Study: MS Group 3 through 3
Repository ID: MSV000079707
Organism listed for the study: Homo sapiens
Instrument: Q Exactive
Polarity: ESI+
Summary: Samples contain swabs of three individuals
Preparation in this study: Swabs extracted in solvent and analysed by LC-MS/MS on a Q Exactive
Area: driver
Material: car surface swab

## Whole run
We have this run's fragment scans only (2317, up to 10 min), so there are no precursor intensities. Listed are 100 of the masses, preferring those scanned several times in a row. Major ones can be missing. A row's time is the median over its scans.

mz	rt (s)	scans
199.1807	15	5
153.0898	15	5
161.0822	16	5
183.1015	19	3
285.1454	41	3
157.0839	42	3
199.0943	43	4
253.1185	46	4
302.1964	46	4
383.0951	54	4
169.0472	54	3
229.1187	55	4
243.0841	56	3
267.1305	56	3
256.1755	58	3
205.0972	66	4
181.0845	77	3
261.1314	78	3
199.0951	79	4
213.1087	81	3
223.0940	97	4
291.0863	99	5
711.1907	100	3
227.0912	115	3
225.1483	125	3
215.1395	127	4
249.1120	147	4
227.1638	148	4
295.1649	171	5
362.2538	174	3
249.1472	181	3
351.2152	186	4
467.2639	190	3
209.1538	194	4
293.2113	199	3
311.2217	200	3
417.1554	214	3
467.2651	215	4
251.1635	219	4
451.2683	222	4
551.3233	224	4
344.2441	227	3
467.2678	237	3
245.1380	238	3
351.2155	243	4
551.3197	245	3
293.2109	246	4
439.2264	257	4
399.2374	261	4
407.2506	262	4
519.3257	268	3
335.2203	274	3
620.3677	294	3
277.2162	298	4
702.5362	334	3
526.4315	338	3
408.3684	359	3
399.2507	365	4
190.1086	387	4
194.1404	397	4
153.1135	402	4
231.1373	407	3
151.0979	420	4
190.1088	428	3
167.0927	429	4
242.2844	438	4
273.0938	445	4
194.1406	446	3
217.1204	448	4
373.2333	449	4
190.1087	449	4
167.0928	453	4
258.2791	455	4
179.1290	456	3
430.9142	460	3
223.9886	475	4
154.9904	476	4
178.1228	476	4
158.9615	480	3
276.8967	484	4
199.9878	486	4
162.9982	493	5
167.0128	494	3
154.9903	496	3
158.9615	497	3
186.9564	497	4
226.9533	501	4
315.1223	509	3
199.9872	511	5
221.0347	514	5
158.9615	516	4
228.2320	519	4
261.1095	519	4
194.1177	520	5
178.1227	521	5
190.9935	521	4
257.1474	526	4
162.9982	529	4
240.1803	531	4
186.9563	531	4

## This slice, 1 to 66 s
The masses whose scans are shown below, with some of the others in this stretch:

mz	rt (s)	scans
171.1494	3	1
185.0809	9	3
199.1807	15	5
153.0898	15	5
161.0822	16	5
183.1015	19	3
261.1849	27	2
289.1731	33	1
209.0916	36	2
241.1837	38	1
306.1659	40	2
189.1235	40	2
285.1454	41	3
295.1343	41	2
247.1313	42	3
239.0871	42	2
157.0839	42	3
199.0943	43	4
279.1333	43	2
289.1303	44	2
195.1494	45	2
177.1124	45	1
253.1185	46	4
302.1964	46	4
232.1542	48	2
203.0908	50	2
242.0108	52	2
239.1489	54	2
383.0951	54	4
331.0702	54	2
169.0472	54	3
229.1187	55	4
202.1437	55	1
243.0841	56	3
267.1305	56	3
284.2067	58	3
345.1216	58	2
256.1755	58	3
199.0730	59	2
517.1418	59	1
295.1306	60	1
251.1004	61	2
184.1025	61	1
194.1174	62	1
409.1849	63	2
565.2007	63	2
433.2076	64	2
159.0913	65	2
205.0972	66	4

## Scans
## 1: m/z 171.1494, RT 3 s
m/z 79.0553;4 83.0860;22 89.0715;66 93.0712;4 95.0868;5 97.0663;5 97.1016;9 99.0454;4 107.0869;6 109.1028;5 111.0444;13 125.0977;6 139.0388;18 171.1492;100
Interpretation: Likely formula C9H18N2O ([M+H]+, ion C9H19N2O+).
Fragment ions: m/z 171.1492 C9H19N2O+ precursor | m/z 97.1016 C7H13+ | m/z 89.0715 C3H9N2O+ | m/z 83.0860 C6H11+ | m/z 79.0553 C6H7+
Ranked candidates for C9H18N2O [M+H]+: 25% 3-Cyclohexyl-1,1-dimethylurea, CN(C)C(=O)NC1CCCCC1 | 5% 1-Cyclohexyl-3-ethylurea, CCNC(=O)NC1CCCCC1 | 70% something else

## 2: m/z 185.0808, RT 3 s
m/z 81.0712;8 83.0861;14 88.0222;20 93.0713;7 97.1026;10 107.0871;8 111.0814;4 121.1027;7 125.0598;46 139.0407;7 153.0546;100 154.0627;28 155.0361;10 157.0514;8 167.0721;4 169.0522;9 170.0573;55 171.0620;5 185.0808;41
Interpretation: Likely formula C9H12O4 ([M+H]+, ion C9H13O4+). Class: Phenols.
Fragment ions: m/z 185.0808 C9H13O4+ precursor | m/z 170.0573 C8H10O4+• | m/z 154.0627 C8H10O3+• | m/z 153.0546 C8H9O3+ | m/z 125.0598 C7H9O2+ | m/z 111.0814 C7H11O+ | m/z 83.0861 C6H11+

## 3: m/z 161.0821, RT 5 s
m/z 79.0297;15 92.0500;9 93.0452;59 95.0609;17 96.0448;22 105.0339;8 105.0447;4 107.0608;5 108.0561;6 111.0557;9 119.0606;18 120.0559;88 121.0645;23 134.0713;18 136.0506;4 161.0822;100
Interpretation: Ion formula C8H9N4+; adduct and structure open.
Fragment ions: m/z 161.0822 C8H9N4+ precursor | m/z 134.0713 C7H8N3+ | m/z 121.0645 C6H7N3+• | m/z 120.0559 C6H6N3+ | m/z 119.0606 C7H7N2+ | m/z 108.0561 C5H6N3+ | m/z 107.0608 C6H7N2+ | m/z 105.0447 C6H5N2+ | m/z 95.0609 C5H7N2+ | m/z 93.0452 C5H5N2+ | m/z 92.0500 C6H6N+ | m/z 79.0297 C4H3N2+

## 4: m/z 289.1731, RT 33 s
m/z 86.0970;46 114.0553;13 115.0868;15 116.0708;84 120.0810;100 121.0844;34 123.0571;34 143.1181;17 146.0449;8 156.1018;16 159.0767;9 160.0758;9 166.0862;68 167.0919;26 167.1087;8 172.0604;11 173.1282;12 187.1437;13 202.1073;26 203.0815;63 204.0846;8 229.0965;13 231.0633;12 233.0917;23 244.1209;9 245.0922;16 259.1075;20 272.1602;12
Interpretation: Low-mass fragments fit 120.0810 C8H10N+, 86.0970 C5H12N+. Possible markers: 120.0810 (phenylalanine immonium), 86.0970 (leucine or isoleucine immonium).

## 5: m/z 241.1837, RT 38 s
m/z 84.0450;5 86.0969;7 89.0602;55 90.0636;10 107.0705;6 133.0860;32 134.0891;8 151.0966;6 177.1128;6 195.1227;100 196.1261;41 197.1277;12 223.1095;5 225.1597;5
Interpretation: No confident match or formula.

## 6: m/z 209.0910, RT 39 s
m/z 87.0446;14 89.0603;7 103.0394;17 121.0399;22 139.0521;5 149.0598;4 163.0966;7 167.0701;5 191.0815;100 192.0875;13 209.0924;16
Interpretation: Ion formula probably C10H13N2O3+.
Fragment ions: m/z 209.0924 C10H13N2O3+ precursor | m/z 191.0815 C10H11N2O2+ | m/z 167.0701 C9H11O3+ | m/z 149.0598 C9H9O2+ | m/z 121.0399 C6H5N2O+ | m/z 103.0394 C4H7O3+ | m/z 89.0603 C4H9O2+ | m/z 87.0446 C4H7O2+

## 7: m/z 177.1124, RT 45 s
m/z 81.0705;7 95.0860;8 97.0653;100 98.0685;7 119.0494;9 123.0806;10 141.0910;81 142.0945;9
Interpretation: Likely formula C8H16O4 ([M+H]+, ion C8H17O4+).
Fragment ions: m/z 141.0910 C8H13O2+ | m/z 97.0653 C6H9O+ | m/z 95.0860 C7H11+ | m/z 81.0705 C6H9+
Ranked candidates for C8H16O4 [M+H]+: 18% CC(O)C1(O)CCC(O)OC1C (in silico) | 4% 2,3-Dihydropyrenophorolic acid, CC(O)CCC(O)CCC(=O)O | 78% something else

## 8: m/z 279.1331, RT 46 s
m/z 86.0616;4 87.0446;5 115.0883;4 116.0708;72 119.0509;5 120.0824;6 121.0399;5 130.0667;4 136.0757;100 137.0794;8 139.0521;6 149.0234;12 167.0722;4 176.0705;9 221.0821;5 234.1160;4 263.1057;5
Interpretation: [M+H]+ of C14H18N2O4; probably tyrosyl-proline, NC(Cc1ccc(O)cc1)C(=O)N1CCCC1C(=O)O or a near isomer.
Fragment ions: m/z 221.0821 C12H13O4+ | m/z 176.0705 C10H10NO2+ | m/z 149.0234 C8H5O3+ | m/z 136.0757 C8H10NO+ | m/z 121.0399 C6H5N2O+ | m/z 116.0708 C5H10NO2+ | m/z 87.0446 C4H7O2+

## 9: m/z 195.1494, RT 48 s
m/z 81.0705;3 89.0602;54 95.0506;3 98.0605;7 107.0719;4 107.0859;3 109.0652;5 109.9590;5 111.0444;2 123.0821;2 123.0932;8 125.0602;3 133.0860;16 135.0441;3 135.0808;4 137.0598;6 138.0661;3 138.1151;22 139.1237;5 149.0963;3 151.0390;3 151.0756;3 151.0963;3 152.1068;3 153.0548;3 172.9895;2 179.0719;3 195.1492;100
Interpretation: Ion formula C11H19N2O+; adduct and structure open. This scan alone may not settle the call.

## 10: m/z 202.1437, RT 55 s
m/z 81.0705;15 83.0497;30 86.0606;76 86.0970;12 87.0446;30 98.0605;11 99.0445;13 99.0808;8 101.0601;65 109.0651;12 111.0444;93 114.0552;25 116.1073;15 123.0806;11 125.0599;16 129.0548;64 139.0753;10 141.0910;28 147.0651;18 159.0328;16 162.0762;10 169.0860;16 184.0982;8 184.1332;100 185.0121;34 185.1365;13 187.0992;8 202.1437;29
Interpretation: Likely formula C10H19NO3 ([M+H]+, ion C10H20NO3+).
Fragment ions: m/z 202.1437 C10H20NO3+ precursor | m/z 184.1332 C10H18NO2+ | m/z 141.0910 C8H13O2+ | m/z 139.0753 C8H11O2+ | m/z 129.0548 C6H9O3+ | m/z 125.0599 C7H9O2+ | m/z 116.1073 C6H14NO+ | m/z 114.0552 C5H8NO2+ | m/z 111.0444 C6H7O2+ | m/z 109.0651 C7H9O+ | m/z 101.0601 C5H9O2+ | m/z 99.0808 C6H11O+ | m/z 99.0445 C5H7O2+ | m/z 98.0605 C5H8NO+ | m/z 87.0446 C4H7O2+ | m/z 86.0970 C5H12N+ | m/z 86.0606 C4H8NO+ | m/z 83.0497 C5H7O+ | m/z 81.0705 C6H9+

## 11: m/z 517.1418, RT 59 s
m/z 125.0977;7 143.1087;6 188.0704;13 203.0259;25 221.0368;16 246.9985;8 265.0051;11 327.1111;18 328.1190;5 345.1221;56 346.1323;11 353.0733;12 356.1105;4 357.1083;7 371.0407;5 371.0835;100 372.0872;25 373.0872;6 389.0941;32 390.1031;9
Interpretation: Neutral losses: C6H10O4 to 371.0835. Ranked ion formulas (unconfirmed): C19H25N4O13+ 0.20.

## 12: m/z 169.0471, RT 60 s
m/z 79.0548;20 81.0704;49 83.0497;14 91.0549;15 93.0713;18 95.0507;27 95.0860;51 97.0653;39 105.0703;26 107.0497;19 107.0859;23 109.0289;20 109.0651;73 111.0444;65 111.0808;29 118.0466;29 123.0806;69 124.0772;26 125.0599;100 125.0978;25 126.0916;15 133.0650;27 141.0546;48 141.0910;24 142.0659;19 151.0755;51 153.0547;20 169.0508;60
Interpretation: Low-mass fragments fit 97.0653 C6H9O+, 83.0497 C5H7O+.

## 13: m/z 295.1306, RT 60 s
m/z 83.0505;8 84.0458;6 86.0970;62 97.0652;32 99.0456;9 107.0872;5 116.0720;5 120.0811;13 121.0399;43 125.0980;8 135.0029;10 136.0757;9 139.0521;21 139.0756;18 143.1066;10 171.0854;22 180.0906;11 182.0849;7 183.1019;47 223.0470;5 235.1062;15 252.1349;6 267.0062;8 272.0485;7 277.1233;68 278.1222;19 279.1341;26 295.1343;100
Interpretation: Low-mass fragments fit 136.0757 C8H10NO+, 120.0811 C8H10N+, 97.0652 C6H9O+, 86.0970 C5H12N+. Possible markers: 120.0811 (phenylalanine immonium), 86.0970 (leucine or isoleucine immonium).

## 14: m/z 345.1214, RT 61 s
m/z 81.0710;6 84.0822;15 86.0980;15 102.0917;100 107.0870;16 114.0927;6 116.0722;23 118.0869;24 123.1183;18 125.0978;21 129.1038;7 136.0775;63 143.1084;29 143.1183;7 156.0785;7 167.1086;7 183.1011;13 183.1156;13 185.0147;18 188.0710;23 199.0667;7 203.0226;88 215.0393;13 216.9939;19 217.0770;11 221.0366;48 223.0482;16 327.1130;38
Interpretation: Low-mass fragments fit 143.1183 C7H15N2O+, 118.0869 C5H12NO2+, 102.0917 C5H12NO+.

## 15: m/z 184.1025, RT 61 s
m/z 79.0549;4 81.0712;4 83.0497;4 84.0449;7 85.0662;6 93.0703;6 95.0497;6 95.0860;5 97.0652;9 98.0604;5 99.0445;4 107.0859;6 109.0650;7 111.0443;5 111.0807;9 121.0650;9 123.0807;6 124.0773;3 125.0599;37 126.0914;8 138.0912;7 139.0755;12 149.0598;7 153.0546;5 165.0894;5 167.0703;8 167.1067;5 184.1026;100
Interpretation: Ion formula probably C6H11N6O+. What was isolated is the M+1 isotope of that ion.

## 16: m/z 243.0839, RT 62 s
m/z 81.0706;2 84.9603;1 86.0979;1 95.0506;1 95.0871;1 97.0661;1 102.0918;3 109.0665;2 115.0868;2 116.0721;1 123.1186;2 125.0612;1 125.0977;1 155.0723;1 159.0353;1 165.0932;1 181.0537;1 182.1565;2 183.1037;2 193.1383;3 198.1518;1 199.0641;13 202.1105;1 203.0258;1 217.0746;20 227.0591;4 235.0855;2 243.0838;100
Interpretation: Low-mass fragments fit 81.0706 C6H9+.

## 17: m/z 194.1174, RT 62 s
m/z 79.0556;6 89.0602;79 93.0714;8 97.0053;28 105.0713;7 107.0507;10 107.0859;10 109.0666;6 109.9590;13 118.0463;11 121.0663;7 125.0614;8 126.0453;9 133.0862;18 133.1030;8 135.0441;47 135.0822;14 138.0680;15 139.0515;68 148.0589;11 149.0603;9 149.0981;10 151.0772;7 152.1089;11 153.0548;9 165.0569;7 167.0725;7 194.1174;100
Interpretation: Ion formula C11H16NO2+; adduct and structure open.

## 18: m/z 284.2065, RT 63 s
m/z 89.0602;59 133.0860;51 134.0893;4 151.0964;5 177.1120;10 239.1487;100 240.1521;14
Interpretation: [M+NH4]+ of C12H26O6; best candidate, uncertain: 3,6,9,12,15-Pentaoxaheptadecan-1-ol, CCOCCOCCOCCOCCOCCO. Class: Organooxygen compounds.
Fragment ions: m/z 239.1487 C10H23O6+ | m/z 151.0964 C6H15O4+ | m/z 133.0860 C6H13O3+ | m/z 89.0602 C4H9O2+
Ranked candidates for C12H26O6 [M+NH4]+: 55% 3,6,9,12,15-Pentaoxaheptadecan-1-ol, CCOCCOCCOCCOCCOCCO | 45% something else

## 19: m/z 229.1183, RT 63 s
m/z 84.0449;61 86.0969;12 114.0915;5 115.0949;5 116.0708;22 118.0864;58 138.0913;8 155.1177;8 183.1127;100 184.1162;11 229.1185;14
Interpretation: Level 3: C10H16N2O4 | [M+H]+ | Pyroglutamylvaline or isomer | CC(C)C(NC(=O)C1CCC(=O)N1)C(=O)O.
Fragment ions: m/z 229.1185 C10H17N2O4+ precursor | m/z 183.1127 C9H15N2O2+ | m/z 155.1177 C8H15N2O+ | m/z 138.0913 C8H12NO+ | m/z 118.0864 C5H12NO2+ | m/z 116.0708 C5H10NO2+ | m/z 86.0969 C5H12N+ | m/z 84.0449 C4H6NO+

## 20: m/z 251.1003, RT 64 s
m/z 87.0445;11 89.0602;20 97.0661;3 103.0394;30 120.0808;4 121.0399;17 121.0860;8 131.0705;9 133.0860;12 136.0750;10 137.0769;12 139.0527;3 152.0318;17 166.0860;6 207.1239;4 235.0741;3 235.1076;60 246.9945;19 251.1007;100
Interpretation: Likely formula C10H16N2O4 ([M+Na]+, ion C10H16N2NaO4+). This scan alone may not settle the call.
Fragment ions: m/z 251.1007 C10H16N2NaO4+ precursor | m/z 166.0860 C9H12NO2+ | m/z 152.0318 C5H7NNaO3+ | m/z 136.0750 C8H10NO+ | m/z 133.0860 C6H13O3+ | m/z 131.0705 C6H11O3+ | m/z 121.0860 C5H13O3+ | m/z 121.0399 C6H5N2O+ | m/z 120.0808 C8H10N+ | m/z 103.0394 C4H7O3+ | m/z 89.0602 C4H9O2+ | m/z 87.0445 C4H7O2+
Ranked candidates for C10H16N2O4 [M+Na]+: 23% Pyroglutamylvaline, CC(C)C(NC(=O)C1CCC(=O)N1)C(=O)O | 77% something else

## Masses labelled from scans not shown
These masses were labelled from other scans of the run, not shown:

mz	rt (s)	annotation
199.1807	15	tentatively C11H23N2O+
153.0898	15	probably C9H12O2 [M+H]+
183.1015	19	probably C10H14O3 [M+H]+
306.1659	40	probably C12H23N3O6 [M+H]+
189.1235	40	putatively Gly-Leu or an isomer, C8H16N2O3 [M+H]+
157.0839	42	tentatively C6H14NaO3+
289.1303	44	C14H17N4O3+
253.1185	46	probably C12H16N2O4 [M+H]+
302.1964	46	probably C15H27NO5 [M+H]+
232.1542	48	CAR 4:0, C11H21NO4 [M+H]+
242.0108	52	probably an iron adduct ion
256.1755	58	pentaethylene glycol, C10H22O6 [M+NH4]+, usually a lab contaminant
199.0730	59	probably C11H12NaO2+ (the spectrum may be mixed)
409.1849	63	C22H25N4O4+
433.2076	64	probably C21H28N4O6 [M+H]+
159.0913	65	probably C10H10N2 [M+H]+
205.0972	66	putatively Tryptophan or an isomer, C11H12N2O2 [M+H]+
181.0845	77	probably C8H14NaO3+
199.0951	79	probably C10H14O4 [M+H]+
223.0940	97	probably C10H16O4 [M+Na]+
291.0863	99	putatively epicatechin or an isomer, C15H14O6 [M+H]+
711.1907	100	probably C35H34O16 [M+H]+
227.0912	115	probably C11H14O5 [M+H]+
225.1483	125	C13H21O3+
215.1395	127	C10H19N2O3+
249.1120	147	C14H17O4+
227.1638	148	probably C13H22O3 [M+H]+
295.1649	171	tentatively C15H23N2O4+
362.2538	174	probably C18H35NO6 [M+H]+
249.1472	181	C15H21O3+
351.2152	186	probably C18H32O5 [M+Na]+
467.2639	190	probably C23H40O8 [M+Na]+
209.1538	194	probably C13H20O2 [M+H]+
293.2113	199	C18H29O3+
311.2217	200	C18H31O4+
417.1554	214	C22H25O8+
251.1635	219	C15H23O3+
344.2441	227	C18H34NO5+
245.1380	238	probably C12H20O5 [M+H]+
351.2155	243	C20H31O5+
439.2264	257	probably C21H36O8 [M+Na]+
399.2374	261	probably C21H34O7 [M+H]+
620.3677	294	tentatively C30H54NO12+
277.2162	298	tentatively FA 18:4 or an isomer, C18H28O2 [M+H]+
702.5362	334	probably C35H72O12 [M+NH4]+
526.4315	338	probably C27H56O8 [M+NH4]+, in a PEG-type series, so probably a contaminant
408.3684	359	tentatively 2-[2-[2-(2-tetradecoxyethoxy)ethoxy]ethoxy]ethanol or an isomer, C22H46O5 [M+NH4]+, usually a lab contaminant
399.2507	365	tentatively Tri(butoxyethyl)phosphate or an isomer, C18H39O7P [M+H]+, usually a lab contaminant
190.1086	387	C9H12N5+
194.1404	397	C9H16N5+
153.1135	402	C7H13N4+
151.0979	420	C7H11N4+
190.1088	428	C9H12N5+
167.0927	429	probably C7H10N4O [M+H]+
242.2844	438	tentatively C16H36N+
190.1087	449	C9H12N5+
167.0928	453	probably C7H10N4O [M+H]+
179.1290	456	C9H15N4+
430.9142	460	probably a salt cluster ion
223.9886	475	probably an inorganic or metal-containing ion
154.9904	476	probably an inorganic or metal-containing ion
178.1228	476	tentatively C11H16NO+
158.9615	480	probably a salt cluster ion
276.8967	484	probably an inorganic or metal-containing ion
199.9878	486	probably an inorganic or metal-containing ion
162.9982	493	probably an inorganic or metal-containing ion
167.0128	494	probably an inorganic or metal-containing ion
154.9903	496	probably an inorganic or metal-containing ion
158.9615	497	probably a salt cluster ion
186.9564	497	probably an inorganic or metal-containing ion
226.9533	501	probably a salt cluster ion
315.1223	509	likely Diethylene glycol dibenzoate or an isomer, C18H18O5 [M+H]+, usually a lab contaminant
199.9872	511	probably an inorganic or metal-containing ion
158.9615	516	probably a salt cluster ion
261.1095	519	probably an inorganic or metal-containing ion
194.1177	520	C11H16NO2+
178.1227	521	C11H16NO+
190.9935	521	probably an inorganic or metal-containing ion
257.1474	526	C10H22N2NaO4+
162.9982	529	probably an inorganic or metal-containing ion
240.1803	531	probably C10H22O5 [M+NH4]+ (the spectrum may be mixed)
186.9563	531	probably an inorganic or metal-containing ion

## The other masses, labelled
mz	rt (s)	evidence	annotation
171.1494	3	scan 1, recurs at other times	probably C9H18N2O [M+H]+ (perhaps background, or a peak's tail)
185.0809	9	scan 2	probably C9H12O4 [M+H]+
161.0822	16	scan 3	C8H9N4+
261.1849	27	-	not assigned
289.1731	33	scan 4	not assigned
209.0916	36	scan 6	tentatively C10H13N2O3+
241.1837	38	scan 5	not assigned
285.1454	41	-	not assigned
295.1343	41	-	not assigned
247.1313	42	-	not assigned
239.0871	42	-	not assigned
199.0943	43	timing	probably [M+Na]+ of the molecule that gives 177.1124 (C8H16O4)
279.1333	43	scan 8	likely tyrosyl-proline or an isomer, C14H18N2O4 [M+H]+
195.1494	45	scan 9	probably C11H19N2O+
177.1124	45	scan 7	probably C8H16O4 [M+H]+
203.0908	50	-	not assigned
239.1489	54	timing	probably [M+H]+ of the molecule that gives 256.1755 (pentaethylene glycol), usually a lab contaminant
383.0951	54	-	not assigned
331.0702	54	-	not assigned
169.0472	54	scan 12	not assigned
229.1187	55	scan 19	tentatively Pyroglutamylvaline or an isomer, C10H16N2O4 [M+H]+
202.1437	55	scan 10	probably C10H19NO3 [M+H]+
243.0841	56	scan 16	not assigned
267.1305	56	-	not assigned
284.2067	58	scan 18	tentatively 3,6,9,12,15-Pentaoxaheptadecan-1-ol, C12H26O6 [M+NH4]+, usually a lab contaminant
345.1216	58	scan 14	not assigned
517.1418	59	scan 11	not assigned
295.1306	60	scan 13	not assigned
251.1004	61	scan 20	probably C10H16N2O4 [M+Na]+
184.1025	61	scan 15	perhaps an isotope peak of C6H11N6O+
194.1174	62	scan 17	probably C11H16NO2+
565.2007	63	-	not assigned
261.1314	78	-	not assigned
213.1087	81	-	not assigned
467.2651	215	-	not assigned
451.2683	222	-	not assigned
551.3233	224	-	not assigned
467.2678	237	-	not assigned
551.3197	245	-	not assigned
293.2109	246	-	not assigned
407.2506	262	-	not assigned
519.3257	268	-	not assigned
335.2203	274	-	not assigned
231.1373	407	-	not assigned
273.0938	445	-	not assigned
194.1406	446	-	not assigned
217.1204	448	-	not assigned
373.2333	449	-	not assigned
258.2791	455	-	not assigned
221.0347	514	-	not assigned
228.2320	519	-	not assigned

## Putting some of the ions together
- At 45 s, 2 masses probably come from one molecule, C8H16O4: 177.1124 [M+H]+ and 199.0943 [M+Na]+.
- At 58 s, 2 masses probably come from one molecule, pentaethylene glycol (C10H22O6), usually a lab contaminant: 256.1755 [M+NH4]+ and 239.1489 [M+H]+.